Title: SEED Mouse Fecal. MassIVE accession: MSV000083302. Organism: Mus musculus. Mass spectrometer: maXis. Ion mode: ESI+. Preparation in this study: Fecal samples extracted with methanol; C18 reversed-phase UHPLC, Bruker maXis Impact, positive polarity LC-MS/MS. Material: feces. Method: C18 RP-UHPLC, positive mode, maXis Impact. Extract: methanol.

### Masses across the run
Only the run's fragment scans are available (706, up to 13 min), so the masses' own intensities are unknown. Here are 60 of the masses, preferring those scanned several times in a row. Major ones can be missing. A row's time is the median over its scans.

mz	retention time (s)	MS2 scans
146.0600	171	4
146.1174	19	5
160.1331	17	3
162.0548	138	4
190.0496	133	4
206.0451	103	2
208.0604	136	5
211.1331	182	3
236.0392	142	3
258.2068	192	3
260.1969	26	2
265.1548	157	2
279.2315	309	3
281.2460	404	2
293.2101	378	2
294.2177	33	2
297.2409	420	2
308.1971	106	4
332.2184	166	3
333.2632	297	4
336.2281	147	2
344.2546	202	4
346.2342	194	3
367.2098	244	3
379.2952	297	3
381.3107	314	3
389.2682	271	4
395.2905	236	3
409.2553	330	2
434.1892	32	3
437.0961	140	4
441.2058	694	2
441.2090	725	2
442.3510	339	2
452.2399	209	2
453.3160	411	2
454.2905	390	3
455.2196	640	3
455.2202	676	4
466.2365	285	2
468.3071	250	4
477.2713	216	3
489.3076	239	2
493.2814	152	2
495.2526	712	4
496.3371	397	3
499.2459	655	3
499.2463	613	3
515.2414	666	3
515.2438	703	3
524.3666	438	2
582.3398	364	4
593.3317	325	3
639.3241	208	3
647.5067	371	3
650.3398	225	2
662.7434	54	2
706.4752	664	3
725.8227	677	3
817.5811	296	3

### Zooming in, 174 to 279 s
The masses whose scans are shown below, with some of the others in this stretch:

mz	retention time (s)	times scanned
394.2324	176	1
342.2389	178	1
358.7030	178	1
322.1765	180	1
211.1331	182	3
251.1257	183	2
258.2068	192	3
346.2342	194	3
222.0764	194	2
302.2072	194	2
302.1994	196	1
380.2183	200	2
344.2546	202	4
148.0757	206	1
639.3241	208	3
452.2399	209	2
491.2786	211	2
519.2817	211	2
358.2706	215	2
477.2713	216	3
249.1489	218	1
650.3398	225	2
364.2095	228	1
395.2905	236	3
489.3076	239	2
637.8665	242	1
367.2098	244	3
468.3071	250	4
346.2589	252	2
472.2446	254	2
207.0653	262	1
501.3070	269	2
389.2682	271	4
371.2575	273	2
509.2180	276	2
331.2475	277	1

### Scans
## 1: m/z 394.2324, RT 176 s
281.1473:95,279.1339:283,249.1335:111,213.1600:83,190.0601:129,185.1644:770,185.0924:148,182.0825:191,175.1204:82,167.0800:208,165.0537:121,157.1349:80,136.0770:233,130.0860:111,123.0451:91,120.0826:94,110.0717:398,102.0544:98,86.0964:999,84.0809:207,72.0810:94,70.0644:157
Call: [M+H]+ of C20H31N3O5; a weak lead is Val-Ile-Tyr, CCC(C)C(NC(=O)C(N)C(C)C)C(=O)NC(Cc1ccc(O)cc1)C(=O)O or something close to it. A better scan would help confirm this.
Fragment ions: m/z 70.0644 C4H8N+; m/z 72.0810 C4H10N+; m/z 84.0809 C5H10N+; m/z 86.0964 C5H12N+; m/z 102.0544 C4H8NO2+; m/z 110.0717 C5H8N3+; m/z 123.0451 C7H7O2+; m/z 130.0860 C6H12NO2+; m/z 136.0770 C8H10NO+; m/z 165.0537 C9H9O3+; m/z 167.0800 C8H11N2O2+; m/z 182.0825 C9H12NO3+; m/z 185.0924 C8H13N2O3+; m/z 185.1644 C10H21N2O+; m/z 190.0601 C9H8N3O2+; m/z 213.1600 C11H21N2O2+; m/z 279.1339 C14H19N2O4+; m/z 281.1473 C14H21N2O4+

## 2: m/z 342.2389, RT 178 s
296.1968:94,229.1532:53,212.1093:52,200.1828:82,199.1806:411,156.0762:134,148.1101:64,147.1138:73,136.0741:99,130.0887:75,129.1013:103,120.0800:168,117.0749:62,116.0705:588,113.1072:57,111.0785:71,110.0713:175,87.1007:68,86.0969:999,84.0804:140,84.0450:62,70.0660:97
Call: Tentative composition C17H32N3O4+.
Fragment ions: m/z 70.0660 C4H8N+; m/z 84.0450 C4H6NO+; m/z 84.0804 C5H10N+; m/z 86.0969 C5H12N+; m/z 110.0713 C5H8N3+; m/z 113.1072 C6H13N2+; m/z 116.0705 C5H10NO2+; m/z 120.0800 C8H10N+; m/z 129.1013 C6H13N2O+; m/z 136.0741 C8H10NO+; m/z 147.1138 C6H15N2O2+; m/z 148.1101 C10H14N+; m/z 156.0762 C6H10N3O2+; m/z 199.1806 C11H23N2O+; m/z 229.1532 C11H21N2O3+; m/z 296.1968 C15H26N3O3+

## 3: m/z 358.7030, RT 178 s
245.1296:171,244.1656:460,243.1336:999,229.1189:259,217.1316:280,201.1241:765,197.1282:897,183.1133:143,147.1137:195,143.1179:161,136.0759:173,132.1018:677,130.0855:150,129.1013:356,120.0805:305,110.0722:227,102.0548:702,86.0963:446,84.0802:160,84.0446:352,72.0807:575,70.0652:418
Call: Small ions: 102.0548 C4H8NO2+, 86.0963 C5H12N+, 84.0802 C5H10N+, 84.0446 C4H6NO+, 72.0807 C4H10N+, 70.0652 C4H8N+.

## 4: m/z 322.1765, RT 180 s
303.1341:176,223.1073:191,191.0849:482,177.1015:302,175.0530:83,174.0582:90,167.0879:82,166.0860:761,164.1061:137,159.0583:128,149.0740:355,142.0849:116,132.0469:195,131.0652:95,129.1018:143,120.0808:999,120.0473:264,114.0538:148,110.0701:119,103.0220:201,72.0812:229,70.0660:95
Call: C16H24N3O4+; most likely C16H23N3O4 as [M+H]+. No structure assigned.
Candidates for C16H23N3O4 [M+H]+, with the chance of each: Val-Gly-Phe, CC(C)C(N)C(=O)NCC(=O)NC(Cc1ccccc1)C(=O)O, p=43%; something else, p=57%
Fragment ions: m/z 70.0660 C4H8N+; m/z 72.0812 C4H10N+; m/z 110.0701 C5H8N3+; m/z 114.0538 C5H8NO2+; m/z 120.0808 C8H10N+; m/z 129.1018 C6H13N2O+; m/z 142.0849 C7H12NO2+; m/z 164.1061 C10H14NO+; m/z 166.0860 C9H12NO2+; m/z 177.1015 C10H13N2O+; m/z 191.0849 C15H11+; m/z 223.1073 C11H15N2O3+

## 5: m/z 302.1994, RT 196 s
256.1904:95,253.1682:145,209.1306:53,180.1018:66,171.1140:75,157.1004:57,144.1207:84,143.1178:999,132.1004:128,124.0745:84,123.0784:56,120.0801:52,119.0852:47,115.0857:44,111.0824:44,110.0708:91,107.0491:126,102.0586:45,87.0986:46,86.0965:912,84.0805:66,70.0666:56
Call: Small ions: 86.0965 C5H12N+, 84.0805 C5H10N+, 70.0666 C4H8N+. Ranked ion formulas (unconfirmed): C14H29N3O2P+, score 0.12.

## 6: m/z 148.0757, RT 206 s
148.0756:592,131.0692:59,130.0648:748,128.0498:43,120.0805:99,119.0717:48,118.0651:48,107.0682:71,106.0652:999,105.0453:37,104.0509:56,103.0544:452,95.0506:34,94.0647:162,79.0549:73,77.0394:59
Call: Composition C9H10NO+; not identified further.
Fragment ions: m/z 77.0394 C6H5+; m/z 79.0549 C6H7+; m/z 94.0647 C6H8N+; m/z 103.0544 C8H7+; m/z 104.0509 C7H6N+; m/z 106.0652 C7H8N+; m/z 118.0651 C8H8N+; m/z 120.0805 C8H10N+; m/z 130.0648 C9H8N+; m/z 148.0756 precursor

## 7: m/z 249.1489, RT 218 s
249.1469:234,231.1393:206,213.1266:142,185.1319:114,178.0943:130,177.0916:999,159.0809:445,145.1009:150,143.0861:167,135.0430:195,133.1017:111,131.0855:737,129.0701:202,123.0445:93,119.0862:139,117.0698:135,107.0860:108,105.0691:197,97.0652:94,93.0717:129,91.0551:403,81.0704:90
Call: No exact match. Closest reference: 4H-Tomentosin, C=C1C(=O)OC2CC(C)C(CCC(C)O)=CCC12 ([M+H]+ 251.1642), shifted by -2.0157 (-H2). That gives C15H20O3 ([M+H]+). The scaffold is a hypothesis.
Fragment ions: m/z 81.0704 C6H9+; m/z 91.0551 C7H7+; m/z 105.0691 C8H9+; m/z 107.0860 C8H11+; m/z 117.0698 C9H9+; m/z 119.0862 C9H11+; m/z 129.0701 C10H9+; m/z 131.0855 C10H11+; m/z 133.1017 C10H13+; m/z 143.0861 C11H11+; m/z 145.1009 C11H13+; m/z 159.0809 C11H11O+; m/z 177.0916 C11H13O2+; m/z 185.1319 C14H17+; m/z 213.1266 C15H17O+; m/z 231.1393 C15H19O2+; m/z 249.1469 precursor

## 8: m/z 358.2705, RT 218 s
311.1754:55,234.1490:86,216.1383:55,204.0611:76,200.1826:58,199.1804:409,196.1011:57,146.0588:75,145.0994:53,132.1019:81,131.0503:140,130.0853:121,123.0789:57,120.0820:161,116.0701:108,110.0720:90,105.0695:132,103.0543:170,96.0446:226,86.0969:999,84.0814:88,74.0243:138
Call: C18H36N3O4+; most likely C18H35N3O4 as [M+H]+. No structure assigned.
Fragment ions: m/z 74.0243 C2H4NO2+; m/z 84.0814 C5H10N+; m/z 86.0969 C5H12N+; m/z 96.0446 C5H6NO+; m/z 103.0543 C8H7+; m/z 105.0695 C8H9+; m/z 110.0720 C5H8N3+; m/z 116.0701 C5H10NO2+; m/z 120.0820 C8H10N+; m/z 130.0853 C6H12NO2+; m/z 131.0503 C9H7O+; m/z 132.1019 C6H14NO2+; m/z 145.0994 C11H13+; m/z 146.0588 C9H8NO+; m/z 199.1804 C11H23N2O+

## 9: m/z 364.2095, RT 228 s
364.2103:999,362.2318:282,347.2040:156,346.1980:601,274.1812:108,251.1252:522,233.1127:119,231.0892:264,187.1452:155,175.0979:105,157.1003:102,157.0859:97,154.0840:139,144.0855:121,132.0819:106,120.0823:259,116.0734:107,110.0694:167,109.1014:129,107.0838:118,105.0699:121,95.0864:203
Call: Tentative composition C20H30NO5+. The call may need more than this one scan.
Fragment ions: m/z 95.0864 C7H11+; m/z 105.0699 C8H9+; m/z 107.0838 C8H11+; m/z 109.1014 C8H13+; m/z 132.0819 C9H10N+; m/z 154.0840 C8H12NO2+; m/z 157.0859 C8H13O3+; m/z 157.1003 C12H13+; m/z 251.1252 C14H19O4+; m/z 274.1812 C17H24NO2+; m/z 346.1980 C20H28NO4+; m/z 364.2103 precursor

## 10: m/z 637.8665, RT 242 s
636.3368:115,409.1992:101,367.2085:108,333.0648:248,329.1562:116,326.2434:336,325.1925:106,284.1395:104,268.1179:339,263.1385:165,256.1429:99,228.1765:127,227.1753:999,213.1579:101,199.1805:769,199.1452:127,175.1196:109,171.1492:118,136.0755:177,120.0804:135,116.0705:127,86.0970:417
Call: Small ions: 116.0705 C5H10NO2+, 86.0970 C5H12N+.

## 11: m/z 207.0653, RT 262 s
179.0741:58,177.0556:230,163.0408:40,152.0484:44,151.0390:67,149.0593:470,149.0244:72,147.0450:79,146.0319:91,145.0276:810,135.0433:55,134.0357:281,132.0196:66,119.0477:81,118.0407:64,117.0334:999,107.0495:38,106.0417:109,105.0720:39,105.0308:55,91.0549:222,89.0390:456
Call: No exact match. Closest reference: IsoFerulic acid, COc1ccc(C=CC(=O)O)cc1O ([M+H]+ 195.0652), shifted by +12.0000 (+C). Formula C11H10O4, [M+H]+. The formula is firmer than the structure.
Fragment ions: m/z 89.0390 C7H5+; m/z 91.0549 C7H7+; m/z 107.0495 C7H7O+; m/z 117.0334 C8H5O+; m/z 119.0477 C8H7O+; m/z 135.0433 C8H7O2+; m/z 145.0276 C9H5O2+; m/z 147.0450 C9H7O2+; m/z 149.0593 C9H9O2+; m/z 177.0556 C10H9O3+

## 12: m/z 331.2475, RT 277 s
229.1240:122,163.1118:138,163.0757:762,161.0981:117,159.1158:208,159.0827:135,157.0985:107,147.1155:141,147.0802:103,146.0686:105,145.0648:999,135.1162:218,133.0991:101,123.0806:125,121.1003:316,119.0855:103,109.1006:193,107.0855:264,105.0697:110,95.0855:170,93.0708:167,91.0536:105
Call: Small ions: 107.0855 C8H11+, 93.0708 C7H9+. Ranked ion formulas (unconfirmed): C18H35O5+, score 0.45.

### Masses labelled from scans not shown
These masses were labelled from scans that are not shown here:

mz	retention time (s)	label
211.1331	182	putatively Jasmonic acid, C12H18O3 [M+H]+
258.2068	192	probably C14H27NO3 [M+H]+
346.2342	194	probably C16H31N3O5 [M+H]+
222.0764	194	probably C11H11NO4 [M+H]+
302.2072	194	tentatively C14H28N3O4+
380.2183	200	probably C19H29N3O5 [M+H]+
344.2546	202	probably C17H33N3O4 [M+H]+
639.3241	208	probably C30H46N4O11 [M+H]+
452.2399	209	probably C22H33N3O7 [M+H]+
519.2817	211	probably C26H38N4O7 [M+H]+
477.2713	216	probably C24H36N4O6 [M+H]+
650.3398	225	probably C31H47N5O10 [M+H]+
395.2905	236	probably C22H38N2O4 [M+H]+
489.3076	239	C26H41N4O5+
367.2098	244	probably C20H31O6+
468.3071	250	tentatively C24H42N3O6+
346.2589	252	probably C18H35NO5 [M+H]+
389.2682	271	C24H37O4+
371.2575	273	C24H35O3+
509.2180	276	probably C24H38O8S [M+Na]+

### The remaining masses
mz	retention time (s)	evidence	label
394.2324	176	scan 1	tentatively Val-Ile-Tyr or an isomer, C20H31N3O5 [M+H]+
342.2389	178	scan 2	tentatively C17H32N3O4+
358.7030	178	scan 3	no label
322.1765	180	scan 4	probably C16H23N3O4 [M+H]+
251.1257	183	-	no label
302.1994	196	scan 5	no label
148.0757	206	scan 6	C9H10NO+
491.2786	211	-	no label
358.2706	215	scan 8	probably C18H35N3O4 [M+H]+
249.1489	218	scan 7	probably C15H20O3 [M+H]+
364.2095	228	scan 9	tentatively C20H30NO5+
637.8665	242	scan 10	no label
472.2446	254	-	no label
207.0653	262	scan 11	probably C11H10O4 [M+H]+
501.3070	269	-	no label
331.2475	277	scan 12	no label